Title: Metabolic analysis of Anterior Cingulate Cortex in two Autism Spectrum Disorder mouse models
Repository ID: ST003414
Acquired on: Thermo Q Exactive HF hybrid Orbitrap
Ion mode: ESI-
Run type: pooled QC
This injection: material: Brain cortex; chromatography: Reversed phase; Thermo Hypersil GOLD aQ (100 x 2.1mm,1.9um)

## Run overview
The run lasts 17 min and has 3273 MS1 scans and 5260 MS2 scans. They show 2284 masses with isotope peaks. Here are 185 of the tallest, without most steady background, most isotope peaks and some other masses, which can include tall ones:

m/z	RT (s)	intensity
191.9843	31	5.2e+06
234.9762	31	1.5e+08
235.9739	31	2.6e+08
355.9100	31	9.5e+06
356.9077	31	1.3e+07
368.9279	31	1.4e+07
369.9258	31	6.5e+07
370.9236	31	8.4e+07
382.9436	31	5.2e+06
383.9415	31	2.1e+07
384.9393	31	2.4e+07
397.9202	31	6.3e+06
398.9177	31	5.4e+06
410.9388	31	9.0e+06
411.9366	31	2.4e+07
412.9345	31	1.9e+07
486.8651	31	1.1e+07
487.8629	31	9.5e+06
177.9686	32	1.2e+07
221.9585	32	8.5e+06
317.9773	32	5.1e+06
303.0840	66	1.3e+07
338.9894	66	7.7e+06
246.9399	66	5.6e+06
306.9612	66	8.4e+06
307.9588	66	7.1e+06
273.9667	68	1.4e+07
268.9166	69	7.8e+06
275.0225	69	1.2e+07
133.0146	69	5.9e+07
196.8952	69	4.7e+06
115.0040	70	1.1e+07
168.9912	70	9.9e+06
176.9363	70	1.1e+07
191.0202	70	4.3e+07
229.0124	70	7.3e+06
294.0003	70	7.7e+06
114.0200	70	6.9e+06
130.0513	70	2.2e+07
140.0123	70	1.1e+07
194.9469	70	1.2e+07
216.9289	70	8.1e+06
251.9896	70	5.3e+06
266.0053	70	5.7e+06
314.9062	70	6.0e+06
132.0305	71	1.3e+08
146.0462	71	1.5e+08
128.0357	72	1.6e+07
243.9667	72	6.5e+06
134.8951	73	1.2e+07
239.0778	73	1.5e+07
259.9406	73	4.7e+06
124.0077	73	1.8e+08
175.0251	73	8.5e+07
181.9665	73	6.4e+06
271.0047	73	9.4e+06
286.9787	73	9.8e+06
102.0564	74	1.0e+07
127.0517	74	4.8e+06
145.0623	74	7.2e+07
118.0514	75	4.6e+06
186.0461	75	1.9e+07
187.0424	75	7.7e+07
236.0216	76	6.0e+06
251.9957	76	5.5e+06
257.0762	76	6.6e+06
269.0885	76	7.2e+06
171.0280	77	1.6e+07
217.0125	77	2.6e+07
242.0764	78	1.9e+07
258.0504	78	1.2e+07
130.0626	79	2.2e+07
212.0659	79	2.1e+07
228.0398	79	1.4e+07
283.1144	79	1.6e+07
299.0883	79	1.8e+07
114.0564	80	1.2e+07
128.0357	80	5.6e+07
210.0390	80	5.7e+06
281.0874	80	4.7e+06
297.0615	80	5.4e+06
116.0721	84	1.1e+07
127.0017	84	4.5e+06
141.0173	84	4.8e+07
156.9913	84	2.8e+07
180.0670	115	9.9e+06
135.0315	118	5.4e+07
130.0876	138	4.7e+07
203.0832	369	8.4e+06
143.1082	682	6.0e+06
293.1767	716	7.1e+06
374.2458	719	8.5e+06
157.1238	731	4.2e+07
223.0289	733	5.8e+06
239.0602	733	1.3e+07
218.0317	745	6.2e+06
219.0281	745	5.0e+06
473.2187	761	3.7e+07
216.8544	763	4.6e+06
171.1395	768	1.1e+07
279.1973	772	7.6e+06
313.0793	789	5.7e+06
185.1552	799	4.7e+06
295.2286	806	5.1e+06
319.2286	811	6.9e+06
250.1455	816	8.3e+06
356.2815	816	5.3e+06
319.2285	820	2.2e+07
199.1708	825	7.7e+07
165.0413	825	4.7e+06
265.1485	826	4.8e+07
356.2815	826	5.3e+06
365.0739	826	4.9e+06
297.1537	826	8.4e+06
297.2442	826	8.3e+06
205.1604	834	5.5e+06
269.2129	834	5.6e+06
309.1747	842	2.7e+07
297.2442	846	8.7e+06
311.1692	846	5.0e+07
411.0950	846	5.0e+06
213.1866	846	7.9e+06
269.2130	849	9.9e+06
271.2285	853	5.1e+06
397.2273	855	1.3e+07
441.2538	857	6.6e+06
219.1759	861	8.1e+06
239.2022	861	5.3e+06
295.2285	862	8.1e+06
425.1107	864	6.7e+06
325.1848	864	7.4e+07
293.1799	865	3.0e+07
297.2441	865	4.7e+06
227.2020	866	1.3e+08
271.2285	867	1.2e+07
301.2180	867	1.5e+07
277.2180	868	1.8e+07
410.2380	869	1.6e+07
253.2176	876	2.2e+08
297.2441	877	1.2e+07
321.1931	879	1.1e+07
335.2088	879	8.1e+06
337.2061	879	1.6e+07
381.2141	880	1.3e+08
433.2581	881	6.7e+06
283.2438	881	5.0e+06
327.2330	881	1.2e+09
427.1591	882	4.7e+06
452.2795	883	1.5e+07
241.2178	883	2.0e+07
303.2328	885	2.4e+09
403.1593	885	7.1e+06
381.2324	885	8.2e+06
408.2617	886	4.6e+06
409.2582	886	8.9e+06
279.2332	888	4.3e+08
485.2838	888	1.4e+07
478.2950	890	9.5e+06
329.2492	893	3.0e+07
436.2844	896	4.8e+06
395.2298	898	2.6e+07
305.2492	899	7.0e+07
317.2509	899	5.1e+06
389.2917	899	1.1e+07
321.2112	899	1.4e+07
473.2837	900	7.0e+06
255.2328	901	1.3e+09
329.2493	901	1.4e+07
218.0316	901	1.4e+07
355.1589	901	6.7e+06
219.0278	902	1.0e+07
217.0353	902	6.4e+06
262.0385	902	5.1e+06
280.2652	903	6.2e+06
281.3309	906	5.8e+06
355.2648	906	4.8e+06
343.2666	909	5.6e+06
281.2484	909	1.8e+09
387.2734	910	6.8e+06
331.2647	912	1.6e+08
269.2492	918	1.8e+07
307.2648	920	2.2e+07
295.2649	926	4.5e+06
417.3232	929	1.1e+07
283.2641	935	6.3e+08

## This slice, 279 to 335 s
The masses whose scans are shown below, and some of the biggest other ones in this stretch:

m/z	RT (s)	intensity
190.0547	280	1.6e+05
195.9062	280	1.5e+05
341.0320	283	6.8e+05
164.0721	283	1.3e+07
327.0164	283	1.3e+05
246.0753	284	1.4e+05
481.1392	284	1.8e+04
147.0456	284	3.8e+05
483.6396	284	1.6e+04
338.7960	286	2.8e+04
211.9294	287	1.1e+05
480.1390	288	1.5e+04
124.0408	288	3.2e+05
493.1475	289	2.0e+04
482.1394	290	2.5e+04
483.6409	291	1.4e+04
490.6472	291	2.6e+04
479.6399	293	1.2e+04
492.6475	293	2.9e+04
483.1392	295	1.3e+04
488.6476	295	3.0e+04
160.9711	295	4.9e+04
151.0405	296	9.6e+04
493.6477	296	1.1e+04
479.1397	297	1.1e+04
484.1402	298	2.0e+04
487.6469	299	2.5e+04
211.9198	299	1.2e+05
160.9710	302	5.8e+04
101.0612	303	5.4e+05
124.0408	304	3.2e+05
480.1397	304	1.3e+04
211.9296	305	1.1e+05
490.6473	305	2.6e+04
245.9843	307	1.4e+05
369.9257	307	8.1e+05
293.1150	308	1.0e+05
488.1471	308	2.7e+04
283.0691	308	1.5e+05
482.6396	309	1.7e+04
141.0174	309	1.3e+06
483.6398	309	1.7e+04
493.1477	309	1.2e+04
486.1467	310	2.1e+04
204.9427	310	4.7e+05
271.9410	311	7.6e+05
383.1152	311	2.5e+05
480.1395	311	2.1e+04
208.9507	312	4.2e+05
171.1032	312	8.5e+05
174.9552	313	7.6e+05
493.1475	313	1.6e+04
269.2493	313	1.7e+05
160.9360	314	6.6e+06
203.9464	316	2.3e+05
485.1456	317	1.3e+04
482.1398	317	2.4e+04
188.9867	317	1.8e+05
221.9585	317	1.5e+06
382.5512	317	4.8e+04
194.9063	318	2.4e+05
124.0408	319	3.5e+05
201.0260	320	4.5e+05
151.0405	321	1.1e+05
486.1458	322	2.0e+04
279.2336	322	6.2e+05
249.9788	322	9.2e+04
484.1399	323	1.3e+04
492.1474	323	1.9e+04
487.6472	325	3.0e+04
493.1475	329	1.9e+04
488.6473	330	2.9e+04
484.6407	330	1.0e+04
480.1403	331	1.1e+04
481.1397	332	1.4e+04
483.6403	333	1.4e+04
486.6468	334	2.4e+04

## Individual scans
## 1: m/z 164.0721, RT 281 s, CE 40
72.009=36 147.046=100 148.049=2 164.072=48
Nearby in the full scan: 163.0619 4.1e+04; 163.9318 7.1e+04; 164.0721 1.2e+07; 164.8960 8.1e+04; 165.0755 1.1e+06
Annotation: C9H11NO2, seen as [M-H]-; assigned to Phenylalanine, NC(Cc1ccccc1)C(=O)O. (p = 0.97).
Annotated peaks: 72.009: C2H2NO2- (C7H8 lost) | 147.046: C9H7O2- (NH3 lost) | 164.072: precursor
Candidates for C9H11NO2 [M-H]-, with the chance of each: 0.97 Phenylalanine, NC(Cc1ccccc1)C(=O)O | 0.03 not listed

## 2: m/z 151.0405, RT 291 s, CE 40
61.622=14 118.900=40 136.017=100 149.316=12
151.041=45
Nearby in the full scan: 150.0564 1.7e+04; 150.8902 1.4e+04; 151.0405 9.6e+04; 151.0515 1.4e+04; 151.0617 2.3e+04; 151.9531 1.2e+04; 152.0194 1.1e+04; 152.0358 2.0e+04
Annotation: C8H7O3-; most likely C8H8O3 as [M-H]-. No structure assigned. (p = 0.84).
Annotated peaks: 136.017: C7H4O3-• | 151.041: precursor
Candidates for C8H8O3 [M-H]-, with the chance of each: 0.08 Methyl salicylate, COC(=O)c1ccccc1O | 0.07 Vanillin, COc1cc(C=O)ccc1O | 0.06 2-hydroxy-4-methoxybenzaldehyde, COc1ccc(C=O)c(O)c1 | 0.79 not listed

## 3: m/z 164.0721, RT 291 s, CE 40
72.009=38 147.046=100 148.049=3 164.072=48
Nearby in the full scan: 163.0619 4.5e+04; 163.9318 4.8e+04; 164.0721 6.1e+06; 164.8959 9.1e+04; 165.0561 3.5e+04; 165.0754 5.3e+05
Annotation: C9H11NO2, seen as [M-H]-; assigned to Phenylalanine, NC(Cc1ccccc1)C(=O)O. (p = 0.97).
Annotated peaks: 72.009: C2H2NO2- (C7H8 lost) | 147.046: C9H7O2- (NH3 lost) | 164.072: precursor
Candidates for C9H11NO2 [M-H]-, with the chance of each: 0.97 Phenylalanine, NC(Cc1ccccc1)C(=O)O | 0.03 not listed

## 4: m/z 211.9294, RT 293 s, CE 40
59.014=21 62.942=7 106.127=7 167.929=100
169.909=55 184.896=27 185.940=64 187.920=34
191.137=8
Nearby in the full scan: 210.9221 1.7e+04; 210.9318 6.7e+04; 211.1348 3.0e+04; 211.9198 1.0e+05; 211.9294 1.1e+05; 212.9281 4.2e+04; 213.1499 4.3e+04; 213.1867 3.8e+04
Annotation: Reads as inorganic or metal-containing ion. (p = 0.80) The spectrum may be mixed.

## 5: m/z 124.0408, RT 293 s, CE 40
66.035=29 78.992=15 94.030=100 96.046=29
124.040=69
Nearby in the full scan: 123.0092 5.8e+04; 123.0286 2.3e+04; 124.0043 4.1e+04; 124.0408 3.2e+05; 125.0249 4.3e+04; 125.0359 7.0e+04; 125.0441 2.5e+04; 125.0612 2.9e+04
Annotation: C6H6NO2-; most likely C6H7NO2 as [M-H]-. No structure assigned. (p = 1.00). Likely class: Organooxygen compounds.
Annotated peaks: 66.035: C4H4N- (C2H2O2 lost) | 94.030: C5H4NO- (CH2O lost) | 96.046: C5H6NO- (CO lost) | 124.040: precursor
Candidates for C6H7NO2 [M-H]-, with the chance of each: 0.24 5-(hydroxymethyl)-1H-pyrrole-2-carbaldehyde, O=Cc1ccc(CO)[nH]1 | 0.13 4-(hydroxymethyl)-1H-pyrrole-2-carbaldehyde, O=Cc1cc(CO)c[nH]1 | 0.09 3-(hydroxymethyl)-1H-pyrrole-2-carbaldehyde, O=Cc1[nH]ccc1CO | 0.54 not listed

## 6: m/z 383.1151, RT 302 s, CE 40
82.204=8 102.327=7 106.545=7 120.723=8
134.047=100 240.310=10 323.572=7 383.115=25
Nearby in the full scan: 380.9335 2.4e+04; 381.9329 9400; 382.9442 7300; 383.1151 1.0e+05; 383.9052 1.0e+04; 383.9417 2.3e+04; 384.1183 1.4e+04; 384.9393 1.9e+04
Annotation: [M-H]- of C14H20N6O5S; a weak lead is S-adenosylhomocysteine, Nc1ncnc2c1ncn2C1OC(CSCCC(N)C(=O)O)C(O)C1O or something close to it. This scan alone may not settle the call. (p = 0.57).
Annotated peaks: 134.047: C5H4N5- | 383.115: precursor
Candidates for C14H20N6O5S [M-H]-, with the chance of each: 0.35 S-adenosylhomocysteine, Nc1ncnc2c1ncn2C1OC(CSCCC(N)C(=O)O)C(O)C1O | 0.65 not listed

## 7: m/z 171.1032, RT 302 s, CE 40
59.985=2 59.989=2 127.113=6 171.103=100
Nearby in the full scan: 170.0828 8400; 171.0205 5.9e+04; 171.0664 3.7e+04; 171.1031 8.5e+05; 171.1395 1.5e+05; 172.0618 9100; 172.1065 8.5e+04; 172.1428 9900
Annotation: The ion is C9H15O3-. (p = 0.97).
Annotated peaks: 127.113: C8H15O- (CO2 lost) | 171.103: precursor

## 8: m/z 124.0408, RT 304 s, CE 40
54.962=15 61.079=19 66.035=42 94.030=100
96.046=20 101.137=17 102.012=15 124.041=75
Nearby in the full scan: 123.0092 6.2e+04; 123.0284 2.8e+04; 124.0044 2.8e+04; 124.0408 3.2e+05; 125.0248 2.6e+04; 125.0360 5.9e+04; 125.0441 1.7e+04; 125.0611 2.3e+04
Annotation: C6H6NO2-; most likely C6H7NO2 as [M-H]-. No structure assigned. (p = 0.96).
Annotated peaks: 66.035: C4H4N- (C2H2O2 lost) | 94.030: C5H4NO- (CH2O lost) | 96.046: C5H6NO- (CO lost) | 124.041: precursor
Candidates for C6H7NO2 [M-H]-, with the chance of each: 0.24 5-(hydroxymethyl)-1H-pyrrole-2-carbaldehyde, O=Cc1ccc(CO)[nH]1 | 0.13 4-(hydroxymethyl)-1H-pyrrole-2-carbaldehyde, O=Cc1cc(CO)c[nH]1 | 0.09 3-(hydroxymethyl)-1H-pyrrole-2-carbaldehyde, O=Cc1[nH]ccc1CO | 0.54 not listed

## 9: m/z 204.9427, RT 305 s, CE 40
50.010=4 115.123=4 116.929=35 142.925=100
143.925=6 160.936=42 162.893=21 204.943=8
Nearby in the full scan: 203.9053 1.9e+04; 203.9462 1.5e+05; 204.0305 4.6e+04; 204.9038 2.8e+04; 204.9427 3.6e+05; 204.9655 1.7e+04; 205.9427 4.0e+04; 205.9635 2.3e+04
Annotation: Reads as inorganic or metal-containing ion. (p = 0.80)

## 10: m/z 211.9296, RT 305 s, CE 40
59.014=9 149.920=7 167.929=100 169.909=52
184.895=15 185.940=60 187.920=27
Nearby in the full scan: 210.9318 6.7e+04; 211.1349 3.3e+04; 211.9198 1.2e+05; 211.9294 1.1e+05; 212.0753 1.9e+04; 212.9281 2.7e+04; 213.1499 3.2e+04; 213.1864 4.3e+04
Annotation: Reads as inorganic or metal-containing ion. (p = 0.80) The spectrum may be mixed.

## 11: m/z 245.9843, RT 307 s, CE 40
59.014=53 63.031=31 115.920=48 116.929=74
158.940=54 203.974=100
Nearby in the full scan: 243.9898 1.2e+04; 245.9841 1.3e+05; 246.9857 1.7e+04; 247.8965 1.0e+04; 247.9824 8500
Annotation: Reads as inorganic or metal-containing ion. (p = 0.80)

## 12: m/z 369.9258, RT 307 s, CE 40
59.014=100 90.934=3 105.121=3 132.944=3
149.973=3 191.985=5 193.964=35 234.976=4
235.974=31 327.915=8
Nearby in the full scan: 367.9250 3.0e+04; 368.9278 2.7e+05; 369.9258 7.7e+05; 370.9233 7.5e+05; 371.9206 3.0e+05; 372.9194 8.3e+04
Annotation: Reads as inorganic or metal-containing ion. (p = 0.80)

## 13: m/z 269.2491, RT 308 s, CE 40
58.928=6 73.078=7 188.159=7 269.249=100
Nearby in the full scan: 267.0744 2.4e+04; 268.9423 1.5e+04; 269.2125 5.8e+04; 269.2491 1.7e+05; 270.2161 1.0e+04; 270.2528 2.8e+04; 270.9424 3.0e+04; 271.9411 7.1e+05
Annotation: The ion is C17H33O2-.

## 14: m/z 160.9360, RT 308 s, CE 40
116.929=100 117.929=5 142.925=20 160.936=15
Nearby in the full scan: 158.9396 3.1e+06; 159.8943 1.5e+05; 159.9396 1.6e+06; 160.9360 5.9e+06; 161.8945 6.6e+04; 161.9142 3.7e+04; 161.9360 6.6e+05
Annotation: Reads as inorganic or metal-containing ion. (p = 0.80)

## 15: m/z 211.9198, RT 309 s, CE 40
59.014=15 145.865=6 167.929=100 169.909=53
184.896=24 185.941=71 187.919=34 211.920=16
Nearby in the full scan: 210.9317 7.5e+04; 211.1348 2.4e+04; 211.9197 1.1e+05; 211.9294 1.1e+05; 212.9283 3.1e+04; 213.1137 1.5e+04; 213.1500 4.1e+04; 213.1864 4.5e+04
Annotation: Reads as inorganic or metal-containing ion. (p = 0.80) The spectrum may be mixed.

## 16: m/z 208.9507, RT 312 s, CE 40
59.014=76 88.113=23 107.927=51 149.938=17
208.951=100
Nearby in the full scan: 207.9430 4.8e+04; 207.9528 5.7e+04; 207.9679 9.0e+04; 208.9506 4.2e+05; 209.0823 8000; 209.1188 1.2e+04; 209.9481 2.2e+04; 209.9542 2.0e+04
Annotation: Reads as inorganic or metal-containing ion. This scan alone may not settle the call. (p = 0.78)

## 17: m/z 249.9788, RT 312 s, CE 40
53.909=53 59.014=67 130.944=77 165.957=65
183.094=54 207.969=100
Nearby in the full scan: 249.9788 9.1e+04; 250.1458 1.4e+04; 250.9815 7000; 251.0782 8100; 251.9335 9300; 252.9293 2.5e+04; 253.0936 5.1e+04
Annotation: Reads as inorganic or metal-containing ion. (p = 0.65)

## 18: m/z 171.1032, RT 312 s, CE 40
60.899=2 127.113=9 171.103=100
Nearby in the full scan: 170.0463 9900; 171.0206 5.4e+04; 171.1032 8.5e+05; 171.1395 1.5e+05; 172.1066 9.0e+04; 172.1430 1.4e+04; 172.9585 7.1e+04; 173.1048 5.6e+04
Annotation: The ion is C9H15O3-. This scan alone may not settle the call. (p = 0.94).
Annotated peaks: 127.113: C8H15O- (CO2 lost) | 171.103: precursor

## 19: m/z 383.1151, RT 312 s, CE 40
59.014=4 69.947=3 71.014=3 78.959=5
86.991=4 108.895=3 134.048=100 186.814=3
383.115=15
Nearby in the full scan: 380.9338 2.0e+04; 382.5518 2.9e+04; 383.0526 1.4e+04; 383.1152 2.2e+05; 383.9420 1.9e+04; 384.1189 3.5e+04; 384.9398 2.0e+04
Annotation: C14H20N6O5S, seen as [M-H]-; assigned to S-adenosylhomocysteine, Nc1ncnc2c1ncn2C1OC(CSCCC(N)C(=O)O)C(O)C1O. (p = 0.93).
Annotated peaks: 59.014: C2H3O2- acetate or sugar cross-ring ion | 86.991: C3H3OS- | 134.048: C5H4N5- deprotonated adenine | 383.115: precursor
Candidates for C14H20N6O5S [M-H]-, with the chance of each: 0.93 S-adenosylhomocysteine, Nc1ncnc2c1ncn2C1OC(CSCCC(N)C(=O)O)C(O)C1O | 0.07 not listed

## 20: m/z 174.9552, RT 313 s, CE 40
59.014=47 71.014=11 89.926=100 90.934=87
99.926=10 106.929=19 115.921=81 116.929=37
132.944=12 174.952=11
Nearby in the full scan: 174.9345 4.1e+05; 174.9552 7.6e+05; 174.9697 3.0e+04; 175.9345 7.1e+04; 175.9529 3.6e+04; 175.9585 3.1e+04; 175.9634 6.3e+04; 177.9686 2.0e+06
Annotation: Reads as inorganic or metal-containing ion. (p = 0.80)

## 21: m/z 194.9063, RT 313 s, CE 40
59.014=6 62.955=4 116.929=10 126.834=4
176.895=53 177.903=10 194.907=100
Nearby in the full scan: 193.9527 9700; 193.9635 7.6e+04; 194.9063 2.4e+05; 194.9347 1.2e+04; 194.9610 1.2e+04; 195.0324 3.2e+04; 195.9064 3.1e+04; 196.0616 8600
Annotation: Reads as inorganic or metal-containing ion. (p = 0.80)

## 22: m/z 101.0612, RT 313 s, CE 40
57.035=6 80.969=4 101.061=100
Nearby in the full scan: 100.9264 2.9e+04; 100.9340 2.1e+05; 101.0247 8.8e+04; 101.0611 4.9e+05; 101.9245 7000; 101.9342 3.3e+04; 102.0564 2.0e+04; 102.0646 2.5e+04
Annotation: C5H9O2-; most likely C5H10O2 as [M-H]-. No structure assigned. (p = 0.87).
Annotated peaks: 57.035: C3H5O- (C2H4O lost) | 101.061: precursor
Candidates for C5H10O2 [M-H]-, with the chance of each: 0.07 isovalerate, CC(C)CC(=O)O | 0.05 2-methylbutanoate, CCC(C)C(=O)O | 0.04 Pivalic acid, CC(C)(C)C(=O)O | 0.84 not listed

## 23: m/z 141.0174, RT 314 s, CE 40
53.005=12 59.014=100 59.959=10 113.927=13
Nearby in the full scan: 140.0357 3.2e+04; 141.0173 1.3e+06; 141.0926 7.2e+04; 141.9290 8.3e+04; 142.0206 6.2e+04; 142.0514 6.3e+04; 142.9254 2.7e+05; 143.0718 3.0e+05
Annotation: Ion formula probably C4H4F3O2-. (p = 0.54).
Annotated peaks: 53.005: H2FO2- (C4H2F2 lost) | 59.014: C2H3O2- (C2HF3 lost)
Candidates for C4H5F3O2 [M-H]-, with the chance of each: 0.28 CCOC(=O)C(F)(F)F | 0.72 not listed

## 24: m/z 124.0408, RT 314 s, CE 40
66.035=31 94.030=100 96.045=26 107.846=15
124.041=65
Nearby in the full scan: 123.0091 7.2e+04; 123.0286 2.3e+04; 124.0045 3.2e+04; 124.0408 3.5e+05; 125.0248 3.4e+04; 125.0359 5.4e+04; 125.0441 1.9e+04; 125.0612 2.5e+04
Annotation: C6H6NO2-; most likely C6H7NO2 as [M-H]-. No structure assigned. (p = 1.00).
Annotated peaks: 66.035: C4H4N- (C2H2O2 lost) | 94.030: C5H4NO- (CH2O lost) | 96.045: C5H6NO- (CO lost) | 124.041: precursor
Candidates for C6H7NO2 [M-H]-, with the chance of each: 0.24 5-(hydroxymethyl)-1H-pyrrole-2-carbaldehyde, O=Cc1ccc(CO)[nH]1 | 0.13 4-(hydroxymethyl)-1H-pyrrole-2-carbaldehyde, O=Cc1cc(CO)c[nH]1 | 0.09 3-(hydroxymethyl)-1H-pyrrole-2-carbaldehyde, O=Cc1[nH]ccc1CO | 0.54 not listed

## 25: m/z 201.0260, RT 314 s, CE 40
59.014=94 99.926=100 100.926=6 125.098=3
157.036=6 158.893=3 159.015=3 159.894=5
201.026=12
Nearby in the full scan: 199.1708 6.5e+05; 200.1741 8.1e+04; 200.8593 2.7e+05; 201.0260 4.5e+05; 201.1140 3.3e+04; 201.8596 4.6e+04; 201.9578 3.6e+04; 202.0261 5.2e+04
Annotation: Reads as inorganic or metal-containing ion. (p = 0.80)

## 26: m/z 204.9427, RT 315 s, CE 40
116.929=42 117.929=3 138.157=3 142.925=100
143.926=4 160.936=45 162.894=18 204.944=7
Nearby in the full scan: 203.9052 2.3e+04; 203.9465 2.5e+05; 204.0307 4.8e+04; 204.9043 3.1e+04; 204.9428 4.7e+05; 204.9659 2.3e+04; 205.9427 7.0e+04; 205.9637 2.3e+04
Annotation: Reads as inorganic or metal-containing ion. (p = 0.80)

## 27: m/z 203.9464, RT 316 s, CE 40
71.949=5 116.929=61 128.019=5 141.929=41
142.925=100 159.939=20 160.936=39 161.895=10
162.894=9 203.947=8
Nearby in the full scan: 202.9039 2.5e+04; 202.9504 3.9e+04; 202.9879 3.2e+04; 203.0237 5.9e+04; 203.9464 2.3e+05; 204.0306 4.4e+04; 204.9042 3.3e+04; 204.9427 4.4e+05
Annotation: Reads as inorganic or metal-containing ion. (p = 0.80)

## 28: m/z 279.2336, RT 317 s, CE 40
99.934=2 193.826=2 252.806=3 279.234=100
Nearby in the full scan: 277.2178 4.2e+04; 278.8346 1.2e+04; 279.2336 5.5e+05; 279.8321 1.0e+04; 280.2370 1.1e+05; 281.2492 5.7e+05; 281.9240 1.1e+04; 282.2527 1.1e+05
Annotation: Ion formula probably C18H31O2-.

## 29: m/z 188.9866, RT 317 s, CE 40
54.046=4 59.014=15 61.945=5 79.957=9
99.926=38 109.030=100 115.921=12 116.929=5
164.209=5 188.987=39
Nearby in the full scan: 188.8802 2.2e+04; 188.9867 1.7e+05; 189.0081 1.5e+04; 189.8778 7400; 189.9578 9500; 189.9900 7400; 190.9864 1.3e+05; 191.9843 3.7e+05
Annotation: C6H5O5S-; most likely C6H6O5S as [M-H]-. No structure assigned. (p = 0.93).
Annotated peaks: 59.014: C2H3O2- | 109.030: C6H5O2- (SO3 lost) | 188.987: precursor
Candidates for C6H6O5S [M-H]-, with the chance of each: 0.13 Pyrocatechol sulfate, O=S(=O)(O)Oc1ccccc1O | 0.04 Quinol sulfate, O=S(=O)(O)Oc1ccc(O)cc1 | 0.03 resorcinol sulfate, O=S(=O)(O)Oc1cccc(O)c1 | 0.80 not listed

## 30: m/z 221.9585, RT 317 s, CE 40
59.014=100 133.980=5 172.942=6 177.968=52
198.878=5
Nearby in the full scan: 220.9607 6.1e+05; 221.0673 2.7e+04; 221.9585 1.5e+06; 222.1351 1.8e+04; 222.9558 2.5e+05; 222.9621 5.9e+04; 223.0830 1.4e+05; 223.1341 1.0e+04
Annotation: Losses from the precursor: CO2 to 177.968.

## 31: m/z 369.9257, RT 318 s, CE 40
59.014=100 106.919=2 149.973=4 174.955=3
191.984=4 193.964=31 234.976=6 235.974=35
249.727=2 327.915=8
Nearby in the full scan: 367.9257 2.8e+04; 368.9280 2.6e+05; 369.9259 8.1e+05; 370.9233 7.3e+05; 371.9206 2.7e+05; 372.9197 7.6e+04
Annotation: Reads as inorganic or metal-containing ion. (p = 0.80)

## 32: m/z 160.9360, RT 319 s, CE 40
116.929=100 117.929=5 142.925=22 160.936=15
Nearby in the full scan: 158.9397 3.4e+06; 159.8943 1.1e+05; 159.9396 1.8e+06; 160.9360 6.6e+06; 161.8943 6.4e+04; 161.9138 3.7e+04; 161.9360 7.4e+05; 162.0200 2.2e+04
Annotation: Reads as inorganic or metal-containing ion. (p = 0.80)

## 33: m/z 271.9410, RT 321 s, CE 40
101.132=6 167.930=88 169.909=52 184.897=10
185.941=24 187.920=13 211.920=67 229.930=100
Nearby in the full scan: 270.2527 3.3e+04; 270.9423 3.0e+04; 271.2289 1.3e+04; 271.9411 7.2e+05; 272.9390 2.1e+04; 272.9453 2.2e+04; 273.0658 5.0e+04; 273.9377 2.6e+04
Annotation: Reads as inorganic or metal-containing ion. (p = 0.80)

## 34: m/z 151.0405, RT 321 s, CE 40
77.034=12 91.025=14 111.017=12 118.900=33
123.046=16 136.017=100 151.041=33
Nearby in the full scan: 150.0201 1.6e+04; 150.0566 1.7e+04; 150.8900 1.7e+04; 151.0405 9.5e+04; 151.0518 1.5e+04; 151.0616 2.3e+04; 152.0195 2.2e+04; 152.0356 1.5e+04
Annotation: Tentatively 2-hydroxy-4-methoxybenzaldehyde, COc1ccc(C=O)c(O)c1 (C8H8O3, [M-H]-). (p = 0.52).
Annotated peaks: 123.046: C7H7O2- (CO lost) | 136.017: C7H4O3-• | 151.041: precursor
Candidates for C8H8O3 [M-H]-, with the chance of each: 0.52 2-hydroxy-4-methoxybenzaldehyde, COc1ccc(C=O)c(O)c1 | 0.06 Methyl salicylate, COC(=O)c1ccccc1O | 0.03 Vanillin, COc1cc(C=O)ccc1O | 0.39 not listed

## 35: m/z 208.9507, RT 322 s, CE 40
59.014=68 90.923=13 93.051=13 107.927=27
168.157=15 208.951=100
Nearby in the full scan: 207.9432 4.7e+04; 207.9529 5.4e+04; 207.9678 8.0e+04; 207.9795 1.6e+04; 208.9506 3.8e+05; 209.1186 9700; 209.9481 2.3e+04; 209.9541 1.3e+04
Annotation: Reads as inorganic or metal-containing ion. This scan alone may not settle the call. (p = 0.78)

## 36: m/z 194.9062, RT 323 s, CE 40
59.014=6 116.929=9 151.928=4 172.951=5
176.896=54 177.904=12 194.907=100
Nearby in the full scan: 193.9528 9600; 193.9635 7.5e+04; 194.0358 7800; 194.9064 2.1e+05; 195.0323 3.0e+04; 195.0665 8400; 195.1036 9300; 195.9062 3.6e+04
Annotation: Reads as inorganic or metal-containing ion. (p = 0.80)

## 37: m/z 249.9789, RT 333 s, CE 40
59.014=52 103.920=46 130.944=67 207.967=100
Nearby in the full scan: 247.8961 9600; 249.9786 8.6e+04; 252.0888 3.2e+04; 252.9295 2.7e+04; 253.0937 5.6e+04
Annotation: Reads as inorganic or metal-containing ion. (p = 0.65)

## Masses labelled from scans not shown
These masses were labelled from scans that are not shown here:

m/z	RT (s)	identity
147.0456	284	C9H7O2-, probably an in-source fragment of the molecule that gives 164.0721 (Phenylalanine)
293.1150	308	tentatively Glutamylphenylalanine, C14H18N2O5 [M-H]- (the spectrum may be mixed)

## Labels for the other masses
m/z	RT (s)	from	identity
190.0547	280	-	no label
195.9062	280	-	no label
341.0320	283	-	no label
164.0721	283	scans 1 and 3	Phenylalanine, C9H11NO2 [M-H]-
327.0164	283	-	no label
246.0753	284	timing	probably [M-H+CH3COONa]- of the molecule that gives 164.0721 (Phenylalanine)
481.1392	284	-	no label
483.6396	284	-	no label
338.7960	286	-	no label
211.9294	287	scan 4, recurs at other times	probably an inorganic or metal-containing ion (perhaps background, or a peak's tail)
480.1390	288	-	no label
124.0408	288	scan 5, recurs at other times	probably C6H7NO2 [M-H]- (perhaps background, or a peak's tail)
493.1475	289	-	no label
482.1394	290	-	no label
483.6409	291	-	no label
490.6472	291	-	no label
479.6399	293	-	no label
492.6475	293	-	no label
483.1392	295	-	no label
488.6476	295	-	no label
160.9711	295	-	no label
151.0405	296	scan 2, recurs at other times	probably C8H8O3 [M-H]- (perhaps background, or a peak's tail)
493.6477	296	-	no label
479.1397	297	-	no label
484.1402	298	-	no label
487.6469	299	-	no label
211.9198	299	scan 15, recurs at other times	probably an inorganic or metal-containing ion (perhaps background, or a peak's tail)
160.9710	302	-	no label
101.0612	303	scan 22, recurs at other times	probably C5H10O2 [M-H]- (perhaps background, or a peak's tail)
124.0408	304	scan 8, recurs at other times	probably C6H7NO2 [M-H]- (perhaps background, or a peak's tail)
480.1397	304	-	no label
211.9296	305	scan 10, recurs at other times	probably an inorganic or metal-containing ion (perhaps background, or a peak's tail)
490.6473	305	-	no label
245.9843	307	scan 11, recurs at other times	probably an inorganic or metal-containing ion (perhaps background, or a peak's tail)
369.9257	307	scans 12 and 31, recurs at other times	probably an inorganic or metal-containing ion (perhaps background, or a peak's tail)
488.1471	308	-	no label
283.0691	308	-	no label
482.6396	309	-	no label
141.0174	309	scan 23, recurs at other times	tentatively C4H4F3O2- (perhaps background, or a peak's tail)
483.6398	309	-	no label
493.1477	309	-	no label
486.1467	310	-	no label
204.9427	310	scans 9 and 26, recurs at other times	probably an inorganic or metal-containing ion (perhaps background, or a peak's tail)
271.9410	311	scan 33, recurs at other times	probably an inorganic or metal-containing ion (perhaps background, or a peak's tail)
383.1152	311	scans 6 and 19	S-adenosylhomocysteine, C14H20N6O5S [M-H]-
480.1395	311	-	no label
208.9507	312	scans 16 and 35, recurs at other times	probably an inorganic or metal-containing ion (perhaps background, or a peak's tail)
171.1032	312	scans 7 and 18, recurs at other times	C9H15O3- (perhaps background, or a peak's tail)
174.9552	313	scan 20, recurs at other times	probably an inorganic or metal-containing ion (perhaps background, or a peak's tail)
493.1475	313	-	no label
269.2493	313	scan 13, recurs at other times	probably C17H33O2- (perhaps background, or a peak's tail)
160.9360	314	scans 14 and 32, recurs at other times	probably an inorganic or metal-containing ion (perhaps background, or a peak's tail)
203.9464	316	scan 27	probably an inorganic or metal-containing ion
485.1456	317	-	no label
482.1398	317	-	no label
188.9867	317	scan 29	probably C6H6O5S [M-H]-
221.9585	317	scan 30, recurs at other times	no label (perhaps background, or a peak's tail)
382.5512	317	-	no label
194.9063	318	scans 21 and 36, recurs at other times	probably an inorganic or metal-containing ion (perhaps background, or a peak's tail)
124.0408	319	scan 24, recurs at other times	probably C6H7NO2 [M-H]- (perhaps background, or a peak's tail)
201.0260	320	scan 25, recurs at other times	probably an inorganic or metal-containing ion (perhaps background, or a peak's tail)
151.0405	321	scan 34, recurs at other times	tentatively 2-hydroxy-4-methoxybenzaldehyde, C8H8O3 [M-H]- (perhaps background, or a peak's tail)
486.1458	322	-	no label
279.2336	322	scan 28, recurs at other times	tentatively C18H31O2- (perhaps background, or a peak's tail)
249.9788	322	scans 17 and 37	probably an inorganic or metal-containing ion
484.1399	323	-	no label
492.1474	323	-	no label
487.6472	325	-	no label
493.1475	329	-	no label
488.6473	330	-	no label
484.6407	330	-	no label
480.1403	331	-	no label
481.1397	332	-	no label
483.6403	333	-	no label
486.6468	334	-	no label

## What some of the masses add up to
- At 283 s, 3 masses probably come from one molecule, Phenylalanine (C9H11NO2): 164.0721 [M-H]-, 246.0753 [M-H+CH3COONa]- and 147.0456 fragment.